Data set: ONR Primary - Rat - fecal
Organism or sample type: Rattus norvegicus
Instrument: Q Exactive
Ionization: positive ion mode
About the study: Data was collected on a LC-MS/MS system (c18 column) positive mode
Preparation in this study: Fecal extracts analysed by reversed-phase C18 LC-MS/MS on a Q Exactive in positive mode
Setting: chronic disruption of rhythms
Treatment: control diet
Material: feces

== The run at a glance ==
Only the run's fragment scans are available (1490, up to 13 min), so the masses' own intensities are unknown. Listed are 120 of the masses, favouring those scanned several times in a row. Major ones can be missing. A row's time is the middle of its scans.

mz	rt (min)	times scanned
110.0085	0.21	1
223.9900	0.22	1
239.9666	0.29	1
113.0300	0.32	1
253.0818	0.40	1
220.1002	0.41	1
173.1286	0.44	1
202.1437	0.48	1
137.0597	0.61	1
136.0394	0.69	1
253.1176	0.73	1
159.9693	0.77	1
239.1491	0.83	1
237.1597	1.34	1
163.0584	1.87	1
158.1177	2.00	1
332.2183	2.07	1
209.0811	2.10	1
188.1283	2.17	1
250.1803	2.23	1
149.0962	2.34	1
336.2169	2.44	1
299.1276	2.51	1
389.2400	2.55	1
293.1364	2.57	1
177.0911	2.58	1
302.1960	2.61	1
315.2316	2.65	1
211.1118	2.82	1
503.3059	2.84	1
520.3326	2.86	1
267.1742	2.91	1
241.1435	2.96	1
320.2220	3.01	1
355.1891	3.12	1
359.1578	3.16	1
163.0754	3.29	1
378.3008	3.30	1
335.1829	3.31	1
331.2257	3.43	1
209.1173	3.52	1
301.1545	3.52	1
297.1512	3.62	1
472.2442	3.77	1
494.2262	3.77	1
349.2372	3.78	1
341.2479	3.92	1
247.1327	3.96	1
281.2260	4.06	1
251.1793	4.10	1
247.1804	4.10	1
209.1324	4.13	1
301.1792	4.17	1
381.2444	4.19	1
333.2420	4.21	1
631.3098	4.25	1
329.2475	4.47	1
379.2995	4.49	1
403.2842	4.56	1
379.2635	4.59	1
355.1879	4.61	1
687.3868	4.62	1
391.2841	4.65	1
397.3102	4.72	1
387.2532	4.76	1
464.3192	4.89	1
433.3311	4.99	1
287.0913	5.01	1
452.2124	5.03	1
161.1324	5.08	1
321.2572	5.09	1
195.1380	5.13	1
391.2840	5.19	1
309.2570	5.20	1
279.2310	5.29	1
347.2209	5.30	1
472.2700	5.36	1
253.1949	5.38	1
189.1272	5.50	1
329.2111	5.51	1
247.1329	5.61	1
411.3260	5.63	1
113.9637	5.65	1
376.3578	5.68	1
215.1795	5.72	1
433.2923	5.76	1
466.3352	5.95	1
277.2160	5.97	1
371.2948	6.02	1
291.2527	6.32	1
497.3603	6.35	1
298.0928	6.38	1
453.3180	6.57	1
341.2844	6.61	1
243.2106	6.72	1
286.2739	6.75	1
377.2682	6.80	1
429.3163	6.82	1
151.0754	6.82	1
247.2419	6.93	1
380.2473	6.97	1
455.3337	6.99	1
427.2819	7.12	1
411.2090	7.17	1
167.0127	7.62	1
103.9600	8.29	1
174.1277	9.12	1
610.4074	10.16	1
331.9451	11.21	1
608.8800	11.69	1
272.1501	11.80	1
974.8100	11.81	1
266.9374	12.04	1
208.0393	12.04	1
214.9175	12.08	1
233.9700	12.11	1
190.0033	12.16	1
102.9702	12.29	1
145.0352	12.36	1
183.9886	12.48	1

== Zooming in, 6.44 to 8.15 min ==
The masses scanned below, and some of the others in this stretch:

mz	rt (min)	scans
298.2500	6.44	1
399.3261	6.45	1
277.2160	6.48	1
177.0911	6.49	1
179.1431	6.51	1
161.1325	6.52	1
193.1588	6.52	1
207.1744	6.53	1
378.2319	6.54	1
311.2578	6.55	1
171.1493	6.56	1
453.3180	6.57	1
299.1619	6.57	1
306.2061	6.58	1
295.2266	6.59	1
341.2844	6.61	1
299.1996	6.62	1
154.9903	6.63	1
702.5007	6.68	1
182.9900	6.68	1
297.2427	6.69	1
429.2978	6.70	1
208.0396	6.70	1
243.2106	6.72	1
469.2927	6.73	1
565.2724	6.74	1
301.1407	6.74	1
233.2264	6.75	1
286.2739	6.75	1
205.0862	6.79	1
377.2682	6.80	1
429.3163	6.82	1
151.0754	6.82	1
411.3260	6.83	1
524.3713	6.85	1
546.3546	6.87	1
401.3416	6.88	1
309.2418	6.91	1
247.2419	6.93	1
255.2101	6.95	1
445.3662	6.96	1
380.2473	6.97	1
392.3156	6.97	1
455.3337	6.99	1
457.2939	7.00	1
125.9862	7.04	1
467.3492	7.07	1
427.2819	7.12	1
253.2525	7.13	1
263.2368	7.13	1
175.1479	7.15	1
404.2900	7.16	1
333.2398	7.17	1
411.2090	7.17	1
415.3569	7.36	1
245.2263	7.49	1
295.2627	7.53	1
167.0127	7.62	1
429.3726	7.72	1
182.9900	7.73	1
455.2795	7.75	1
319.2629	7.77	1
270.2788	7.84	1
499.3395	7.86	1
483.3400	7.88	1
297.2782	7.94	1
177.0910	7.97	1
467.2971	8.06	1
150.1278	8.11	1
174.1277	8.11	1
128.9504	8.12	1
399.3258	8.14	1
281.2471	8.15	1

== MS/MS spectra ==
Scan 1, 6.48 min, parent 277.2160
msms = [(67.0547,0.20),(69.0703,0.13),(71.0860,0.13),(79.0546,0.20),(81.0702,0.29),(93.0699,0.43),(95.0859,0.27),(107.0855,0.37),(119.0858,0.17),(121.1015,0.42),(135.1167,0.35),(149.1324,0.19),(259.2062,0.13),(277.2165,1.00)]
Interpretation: Lipid FA 18:3;O (C18H30O3, [M+H-H2O]+), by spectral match.
Peak assignments: 67.0547: C5H7+; 69.0703: C5H9+; 79.0546: C6H7+; 81.0702: C6H9+; 93.0699: C7H9+; 95.0859: C7H11+; 107.0855: C8H11+; 119.0858: C9H11+; 121.1015: C9H13+; 135.1167: C10H15+; 149.1324: C11H17+; 259.2062: C18H27O+ loss of H2O; 277.2165: precursor

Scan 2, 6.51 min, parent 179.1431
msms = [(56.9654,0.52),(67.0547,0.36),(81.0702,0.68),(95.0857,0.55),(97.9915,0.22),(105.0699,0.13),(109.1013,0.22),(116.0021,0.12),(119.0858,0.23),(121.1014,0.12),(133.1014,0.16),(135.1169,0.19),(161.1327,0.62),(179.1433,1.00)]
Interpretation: Ion formula C12H19O+; adduct and structure open. (p = 1.00).
Peak assignments: 67.0547: C5H7+; 81.0702: C6H9+ loss of C6H10O; 95.0857: C7H11+ loss of C5H8O; 105.0699: C8H9+ loss of C4H10O; 109.1013: C8H13+ loss of C4H6O; 119.0858: C9H11+ loss of C3H8O; 121.1014: C9H13+ loss of C3H6O; 133.1014: C10H13+ loss of C2H6O; 135.1169: C10H15+ loss of C2H4O; 161.1327: C12H17+ loss of H2O; 179.1433: precursor

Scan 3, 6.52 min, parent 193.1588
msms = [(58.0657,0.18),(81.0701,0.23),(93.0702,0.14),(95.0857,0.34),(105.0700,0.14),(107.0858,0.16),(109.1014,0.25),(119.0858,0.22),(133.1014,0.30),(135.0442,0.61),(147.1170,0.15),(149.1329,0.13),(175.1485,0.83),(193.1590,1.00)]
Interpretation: Likely formula C13H20O ([M+H]+, ion C13H21O+). (p = 0.81).
Peak assignments: 81.0701: C6H9+; 93.0702: C7H9+; 95.0857: C7H11+ loss of C6H10O; 105.0700: C8H9+ loss of C5H12O; 107.0858: C8H11+ loss of C5H10O; 109.1014: C8H13+ loss of C5H8O; 119.0858: C9H11+ loss of C4H10O; 133.1014: C10H13+ loss of C3H8O; 147.1170: C11H15+ loss of C2H6O; 149.1329: C11H17+ loss of C2H4O; 175.1485: C13H19+ loss of H2O; 193.1590: precursor

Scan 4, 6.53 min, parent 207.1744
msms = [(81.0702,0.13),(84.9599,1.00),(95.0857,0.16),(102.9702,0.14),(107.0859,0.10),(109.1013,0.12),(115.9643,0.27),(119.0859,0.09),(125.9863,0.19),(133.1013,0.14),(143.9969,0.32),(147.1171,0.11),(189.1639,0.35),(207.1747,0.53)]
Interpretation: Ion formula C14H23O+; adduct and structure open. Much of the strong signal is not assigned to this ion.

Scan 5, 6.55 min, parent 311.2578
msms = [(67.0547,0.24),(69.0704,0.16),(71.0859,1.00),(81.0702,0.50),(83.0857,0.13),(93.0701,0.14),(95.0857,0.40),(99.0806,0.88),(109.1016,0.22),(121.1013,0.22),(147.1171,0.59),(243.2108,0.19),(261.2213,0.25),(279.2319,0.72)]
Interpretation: Ion formula C19H35O3+; adduct and structure open. (p = 1.00).
Peak assignments: 67.0547: C5H7+; 69.0704: C5H9+; 71.0859: C5H11+; 81.0702: C6H9+; 83.0857: C6H11+; 93.0701: C7H9+; 95.0857: C7H11+; 99.0806: C6H11O+; 109.1016: C8H13+; 121.1013: C9H13+; 147.1171: C11H15+; 243.2108: C18H27+; 261.2213: C18H29O+; 279.2319: C18H31O2+ loss of CH4O

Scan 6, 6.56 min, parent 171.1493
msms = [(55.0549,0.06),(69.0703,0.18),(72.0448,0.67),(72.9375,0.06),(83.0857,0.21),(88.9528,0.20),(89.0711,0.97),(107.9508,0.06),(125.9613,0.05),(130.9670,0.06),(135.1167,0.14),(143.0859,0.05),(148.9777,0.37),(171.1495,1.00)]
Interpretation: [M+H]+ of C9H18N2O, probably 3-Cyclohexyl-1,1-dimethylurea, CN(C)C(=O)NC1CCCCC1. (p = 0.72).
Peak assignments: 55.0549: C4H7+; 69.0703: C5H9+; 72.0448: C3H6NO+ loss of C6H13N; 83.0857: C6H11+ from *C1CCCCC1; 89.0711: C3H9N2O+ loss of C6H10; 171.1495: precursor
Possible structures for C9H18N2O [M+H]+ (probability): 3-Cyclohexyl-1,1-dimethylurea, CN(C)C(=O)NC1CCCCC1, p=0.72; not listed, p=0.28

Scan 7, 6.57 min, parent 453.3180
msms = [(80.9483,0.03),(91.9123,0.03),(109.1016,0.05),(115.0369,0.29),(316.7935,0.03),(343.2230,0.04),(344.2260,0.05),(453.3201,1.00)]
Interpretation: [M+Na]+ of C24H46O6; a weak lead is Sorbitan stearate, CCCCCCCCCCCCCCCCCC(=O)OCC(O)C1OCC(O)C1O or something close to it. (p = 0.64).
Peak assignments: 109.1016: C8H13+; 115.0369: C3H8NaO3+; 453.3201: precursor

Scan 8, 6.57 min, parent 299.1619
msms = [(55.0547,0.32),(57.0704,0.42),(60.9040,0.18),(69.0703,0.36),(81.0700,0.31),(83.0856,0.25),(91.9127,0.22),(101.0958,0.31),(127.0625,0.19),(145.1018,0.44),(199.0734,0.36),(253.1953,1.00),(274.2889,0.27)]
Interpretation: Ion formula probably C12H28O6P+. (p = 0.73).
Peak assignments: 55.0547: C4H7+; 57.0704: C4H9+; 69.0703: C5H9+; 81.0700: C6H9+; 83.0856: C6H11+; 101.0958: C6H13O+; 145.1018: C11H13+; 199.0734: C6H16O5P+

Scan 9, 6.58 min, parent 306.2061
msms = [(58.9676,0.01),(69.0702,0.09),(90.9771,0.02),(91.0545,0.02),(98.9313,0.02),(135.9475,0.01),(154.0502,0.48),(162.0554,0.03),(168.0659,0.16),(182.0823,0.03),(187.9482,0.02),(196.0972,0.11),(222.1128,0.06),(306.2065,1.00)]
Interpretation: Likely formula C18H27NO3 ([M+H]+, ion C18H28NO3+). (p = 0.98).
Peak assignments: 69.0702: C5H9+; 154.0502: C7H8NO3+; 162.0554: C9H8NO2+; 168.0659: C8H10NO3+; 182.0823: C9H12NO3+; 196.0972: C10H14NO3+; 222.1128: C12H16NO3+ loss of C6H12; 306.2065: precursor
Possible structures for C18H27NO3 [M+H]+ (probability): C=CC1(C)CC(C)CC(C)C1c1c(OC)ccn(OC)c1=O, p=0.10; CCC1Oc2ccn(OC)c(=O)c2C2C(C)CC(C)CC12C (in silico), p=0.04; CCCC1Oc2ccn(O)c(=O)c2C2C(C)CC(C)CC12C (in silico), p=0.03; not listed, p=0.83

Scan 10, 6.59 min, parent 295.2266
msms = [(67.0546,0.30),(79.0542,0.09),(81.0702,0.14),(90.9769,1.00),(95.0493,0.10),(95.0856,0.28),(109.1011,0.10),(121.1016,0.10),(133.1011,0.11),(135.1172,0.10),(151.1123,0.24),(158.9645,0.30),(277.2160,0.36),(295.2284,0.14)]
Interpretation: Likely formula C18H30O3 ([M+H]+, ion C18H31O3+). (p = 0.76).
Peak assignments: 67.0546: C5H7+; 79.0542: C6H7+; 81.0702: C6H9+; 95.0493: C6H7O+; 95.0856: C7H11+; 109.1011: C8H13+; 121.1016: C9H13+; 133.1011: C10H13+; 135.1172: C10H15+; 151.1123: C10H15O+; 277.2160: C18H29O2+ loss of H2O; 295.2284: precursor

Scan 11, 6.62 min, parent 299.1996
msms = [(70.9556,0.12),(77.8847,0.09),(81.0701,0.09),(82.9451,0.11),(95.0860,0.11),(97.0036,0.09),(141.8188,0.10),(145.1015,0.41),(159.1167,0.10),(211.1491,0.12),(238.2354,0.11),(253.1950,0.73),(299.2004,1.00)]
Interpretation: Ion formula probably C20H27O2+. (p = 0.85).
Peak assignments: 81.0701: C6H9+; 95.0860: C7H11+; 145.1015: C11H13+; 159.1167: C12H15+; 211.1491: C16H19+ loss of C4H8O2; 253.1950: C19H25+ loss of CH2O2; 299.2004: precursor

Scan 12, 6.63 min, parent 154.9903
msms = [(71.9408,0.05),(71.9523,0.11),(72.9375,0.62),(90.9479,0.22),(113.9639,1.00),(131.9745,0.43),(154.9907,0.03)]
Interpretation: Reads as inorganic or metal-containing ion. (p = 0.80)

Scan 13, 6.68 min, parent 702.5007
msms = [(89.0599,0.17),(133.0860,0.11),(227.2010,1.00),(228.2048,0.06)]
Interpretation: Likely CCCCCCCCCCCC(=O)OCCOCCOCCOCCOCCOCCOCCOCCOCCOCCOCCO or a close isomer (C34H68O13, [M+NH4]+). (p = 0.76).
Peak assignments: 89.0599: C4H9O2+; 133.0860: C6H13O3+; 227.2010: C14H27O2+

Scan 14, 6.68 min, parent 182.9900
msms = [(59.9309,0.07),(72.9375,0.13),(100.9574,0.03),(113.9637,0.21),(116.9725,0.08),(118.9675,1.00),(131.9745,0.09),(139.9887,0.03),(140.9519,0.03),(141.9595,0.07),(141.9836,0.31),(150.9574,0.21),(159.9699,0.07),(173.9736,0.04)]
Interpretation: Reads as inorganic or metal-containing ion. (p = 0.80)

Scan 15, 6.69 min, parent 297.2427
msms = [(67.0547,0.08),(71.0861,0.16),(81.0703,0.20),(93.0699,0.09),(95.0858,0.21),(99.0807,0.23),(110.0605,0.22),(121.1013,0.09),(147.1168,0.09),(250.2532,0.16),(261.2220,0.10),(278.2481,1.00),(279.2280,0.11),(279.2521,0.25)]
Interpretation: Ion formula probably C18H33O3+. Much of the strong signal is not assigned to this ion.

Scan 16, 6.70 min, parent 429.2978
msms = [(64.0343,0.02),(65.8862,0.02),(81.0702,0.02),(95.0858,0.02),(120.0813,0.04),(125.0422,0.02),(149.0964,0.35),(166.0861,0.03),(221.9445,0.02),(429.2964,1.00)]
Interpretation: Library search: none. No formula scored well. By mass alone: 149.0964 C10H13O+, 120.0813 C8H10N+, 95.0858 C7H11+, 81.0702 C6H9+.

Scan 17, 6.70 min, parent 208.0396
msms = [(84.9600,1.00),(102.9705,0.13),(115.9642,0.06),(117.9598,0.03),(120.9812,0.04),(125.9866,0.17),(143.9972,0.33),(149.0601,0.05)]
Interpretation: Likely calcium adduct ion: CaC7H10N3O2+. (p = 0.80)

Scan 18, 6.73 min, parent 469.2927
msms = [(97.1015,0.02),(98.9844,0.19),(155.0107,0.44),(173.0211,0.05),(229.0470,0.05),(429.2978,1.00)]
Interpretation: Tentatively the lipid LPG O-16:1 (C22H45O8P, [M+H]+). (p = 0.65).
Peak assignments: 98.9844: H4O4P+; 155.0107: C3H8O5P+; 173.0211: C3H10O6P+; 229.0470: C6H14O7P+

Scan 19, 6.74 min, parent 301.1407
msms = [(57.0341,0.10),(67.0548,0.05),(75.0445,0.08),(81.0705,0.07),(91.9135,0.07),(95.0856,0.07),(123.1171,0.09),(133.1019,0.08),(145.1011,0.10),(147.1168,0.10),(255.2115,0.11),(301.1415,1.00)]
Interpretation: Ion formula probably C16H22NaO4+. This scan alone may not settle the call. (p = 0.69).
Peak assignments: 57.0341: C3H5O+; 67.0548: C5H7+; 75.0445: C3H7O2+; 81.0705: C6H9+; 95.0856: C7H11+; 123.1171: C9H15+; 133.1019: C10H13+; 145.1011: C11H13+; 147.1168: C11H15+; 301.1415: precursor

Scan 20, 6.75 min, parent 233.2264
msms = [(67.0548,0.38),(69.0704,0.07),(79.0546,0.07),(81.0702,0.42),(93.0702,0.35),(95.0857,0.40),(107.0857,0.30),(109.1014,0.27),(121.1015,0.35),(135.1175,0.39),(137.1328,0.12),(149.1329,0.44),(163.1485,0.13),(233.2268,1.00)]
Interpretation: Ion formula C17H29+; adduct and structure open. (p = 1.00).
Peak assignments: 67.0548: C5H7+; 69.0704: C5H9+; 79.0546: C6H7+; 81.0702: C6H9+; 93.0702: C7H9+; 95.0857: C7H11+; 107.0857: C8H11+; 109.1014: C8H13+; 121.1015: C9H13+; 135.1175: C10H15+ loss of C7H14; 137.1328: C10H17+ loss of C7H12; 149.1329: C11H17+ loss of C6H12; 163.1485: C12H19+ loss of C5H10; 233.2268: precursor

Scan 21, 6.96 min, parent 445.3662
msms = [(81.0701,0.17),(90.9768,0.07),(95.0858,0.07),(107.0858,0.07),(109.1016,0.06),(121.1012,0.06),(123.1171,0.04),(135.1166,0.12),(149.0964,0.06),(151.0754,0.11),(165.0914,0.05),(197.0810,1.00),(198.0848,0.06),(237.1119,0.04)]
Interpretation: Ion formula probably C29H49O3+. The call may need more than this one scan. Much of the strong signal is not assigned to this ion.

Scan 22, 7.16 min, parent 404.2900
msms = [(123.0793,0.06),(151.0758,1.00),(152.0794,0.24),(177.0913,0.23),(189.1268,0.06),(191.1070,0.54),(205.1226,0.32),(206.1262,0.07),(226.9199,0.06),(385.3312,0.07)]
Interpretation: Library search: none. Ranked ion formulas (unconfirmed): C23H38N3O3+, score 0.73. If right, neutral C23H37N3O3, [M+H]+. Under C23H38N3O3+: assigned product ions: 205.1226 C13H17O2+, 191.1070 C12H15O2+, 189.1268 C13H17O+, 177.0913 C11H13O2+, 151.0758 C9H11O2+.

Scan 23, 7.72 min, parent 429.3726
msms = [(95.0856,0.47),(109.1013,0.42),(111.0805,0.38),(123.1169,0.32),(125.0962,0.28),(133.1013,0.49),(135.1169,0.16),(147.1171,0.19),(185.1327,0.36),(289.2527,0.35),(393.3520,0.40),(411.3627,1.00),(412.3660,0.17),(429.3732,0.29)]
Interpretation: Likely formula C29H48O2 ([M+H]+, ion C29H49O2+). (p = 0.91).
Peak assignments: 95.0856: C7H11+; 109.1013: C8H13+; 111.0805: C7H11O+; 123.1169: C9H15+; 125.0962: C8H13O+; 133.1013: C10H13+; 135.1169: C10H15+; 147.1171: C11H15+; 185.1327: C14H17+; 289.2527: C20H33O+; 393.3520: C29H45+ loss of 2 H2O; 411.3627: C29H47O+ loss of H2O; 429.3732: precursor

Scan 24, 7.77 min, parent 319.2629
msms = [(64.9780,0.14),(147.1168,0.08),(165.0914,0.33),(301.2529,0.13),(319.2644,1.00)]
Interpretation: Ion formula C21H35O2+; adduct and structure open. (p = 0.99).
Peak assignments: 147.1168: C11H15+; 165.0914: C10H13O2+; 301.2529: C21H33O+ loss of H2O; 319.2644: precursor
Possible structures for C21H34O2 [M+H]+ (probability): 3alpha-hydroxy-5alpha-pregnan-20-one, CC(=O)C1CCC2C3CCC4CC(O)CCC4(C)C3CCC12C, p=0.09; CCCCCCCCCCCCC1=C(C)C(=O)C(C)=C(C)C1=O (in silico), p=0.05; 2,5,7,8-tetramethyl-2-octyl-3,4-dihydrochromen-6-ol, CCCCCCCCC1(C)CCc2c(C)c(O)c(C)c(C)c2O1, p=0.04; not listed, p=0.82

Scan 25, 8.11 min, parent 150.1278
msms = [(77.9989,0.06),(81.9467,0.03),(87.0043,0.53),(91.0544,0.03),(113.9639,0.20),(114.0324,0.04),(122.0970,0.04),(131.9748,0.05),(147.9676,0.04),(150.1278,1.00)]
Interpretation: Ion formula probably C10H16N+.

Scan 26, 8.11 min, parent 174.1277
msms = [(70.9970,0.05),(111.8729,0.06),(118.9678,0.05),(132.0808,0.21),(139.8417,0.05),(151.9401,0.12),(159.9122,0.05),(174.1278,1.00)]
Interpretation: Ion formula C12H16N+; adduct and structure open.

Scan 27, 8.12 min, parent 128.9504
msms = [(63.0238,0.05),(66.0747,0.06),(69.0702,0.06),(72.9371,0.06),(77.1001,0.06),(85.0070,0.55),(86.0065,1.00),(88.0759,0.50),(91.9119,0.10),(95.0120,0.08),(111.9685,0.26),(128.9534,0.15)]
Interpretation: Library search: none. No formula scored well.

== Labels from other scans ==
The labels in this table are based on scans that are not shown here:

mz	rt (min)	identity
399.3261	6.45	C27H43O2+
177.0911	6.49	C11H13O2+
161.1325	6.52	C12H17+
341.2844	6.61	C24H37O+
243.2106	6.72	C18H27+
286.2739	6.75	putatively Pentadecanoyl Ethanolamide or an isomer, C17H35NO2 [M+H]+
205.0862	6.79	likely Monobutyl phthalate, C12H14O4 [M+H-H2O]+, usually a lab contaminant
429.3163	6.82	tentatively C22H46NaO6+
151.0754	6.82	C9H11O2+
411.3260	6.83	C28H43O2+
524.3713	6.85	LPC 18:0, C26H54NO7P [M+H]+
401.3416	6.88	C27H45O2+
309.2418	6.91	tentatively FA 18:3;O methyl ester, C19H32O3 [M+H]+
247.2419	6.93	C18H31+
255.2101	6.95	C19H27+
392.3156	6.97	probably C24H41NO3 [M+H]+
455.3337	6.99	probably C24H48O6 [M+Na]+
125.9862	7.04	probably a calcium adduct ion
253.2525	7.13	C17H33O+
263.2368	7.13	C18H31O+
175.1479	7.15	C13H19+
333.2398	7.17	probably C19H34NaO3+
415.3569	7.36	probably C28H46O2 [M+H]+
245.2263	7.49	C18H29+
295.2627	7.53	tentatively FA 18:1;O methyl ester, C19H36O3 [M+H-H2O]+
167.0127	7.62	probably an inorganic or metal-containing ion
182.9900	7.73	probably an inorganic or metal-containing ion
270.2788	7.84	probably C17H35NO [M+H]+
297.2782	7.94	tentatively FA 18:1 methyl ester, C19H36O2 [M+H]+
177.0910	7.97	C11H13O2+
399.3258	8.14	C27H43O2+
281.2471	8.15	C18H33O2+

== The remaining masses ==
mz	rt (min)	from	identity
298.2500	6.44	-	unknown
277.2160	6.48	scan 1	putatively FA 18:3;O, C18H30O3 [M+H-H2O]+
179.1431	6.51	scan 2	C12H19O+
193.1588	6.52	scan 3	probably C13H20O [M+H]+
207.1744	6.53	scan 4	probably C14H23O+ (the spectrum may be mixed)
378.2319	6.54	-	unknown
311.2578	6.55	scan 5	C19H35O3+
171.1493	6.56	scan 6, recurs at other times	likely 3-Cyclohexyl-1,1-dimethylurea, C9H18N2O [M+H]+ (perhaps background, or a peak's tail)
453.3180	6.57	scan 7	tentatively Sorbitan stearate or an isomer, C24H46O6 [M+Na]+, usually a lab contaminant
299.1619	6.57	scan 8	tentatively C12H28O6P+
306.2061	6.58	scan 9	probably C18H27NO3 [M+H]+
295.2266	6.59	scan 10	probably C18H30O3 [M+H]+
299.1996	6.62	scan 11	tentatively C20H27O2+
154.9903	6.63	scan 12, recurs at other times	probably an inorganic or metal-containing ion (perhaps background, or a peak's tail)
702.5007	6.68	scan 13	likely CCCCCCCCCCCC(=O)OCCOCCOCCOCCOCCOCCOCCOCCOCCOCCOCCO or an isomer, C34H68O13 [M+NH4]+, usually a lab contaminant
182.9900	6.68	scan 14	probably an inorganic or metal-containing ion
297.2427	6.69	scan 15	tentatively C18H33O3+ (the spectrum may be mixed)
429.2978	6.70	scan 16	unknown
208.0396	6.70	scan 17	probably a calcium adduct ion
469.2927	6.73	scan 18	tentatively LPG O-16:1, C22H45O8P [M+H]+
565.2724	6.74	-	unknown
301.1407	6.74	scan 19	tentatively C16H22NaO4+
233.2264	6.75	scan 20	C17H29+
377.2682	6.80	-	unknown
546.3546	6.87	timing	probably [M+Na]+ of the molecule that gives 524.3713 (LPC 18:0)
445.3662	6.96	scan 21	tentatively C29H49O3+ (the spectrum may be mixed)
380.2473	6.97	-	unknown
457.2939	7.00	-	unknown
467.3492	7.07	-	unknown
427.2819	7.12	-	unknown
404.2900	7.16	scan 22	unknown
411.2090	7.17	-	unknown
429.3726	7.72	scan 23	probably C29H48O2 [M+H]+
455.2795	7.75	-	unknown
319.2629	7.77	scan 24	C21H35O2+
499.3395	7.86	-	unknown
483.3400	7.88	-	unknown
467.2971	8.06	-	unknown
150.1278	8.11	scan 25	tentatively C10H16N+
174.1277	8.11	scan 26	probably C12H16N+
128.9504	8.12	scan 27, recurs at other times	unknown (perhaps background, or a peak's tail)

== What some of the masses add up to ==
- At 6.85 min, 2 masses probably come from one molecule, LPC 18:0 (C26H54NO7P): 524.3713 [M+H]+ and 546.3546 [M+Na]+.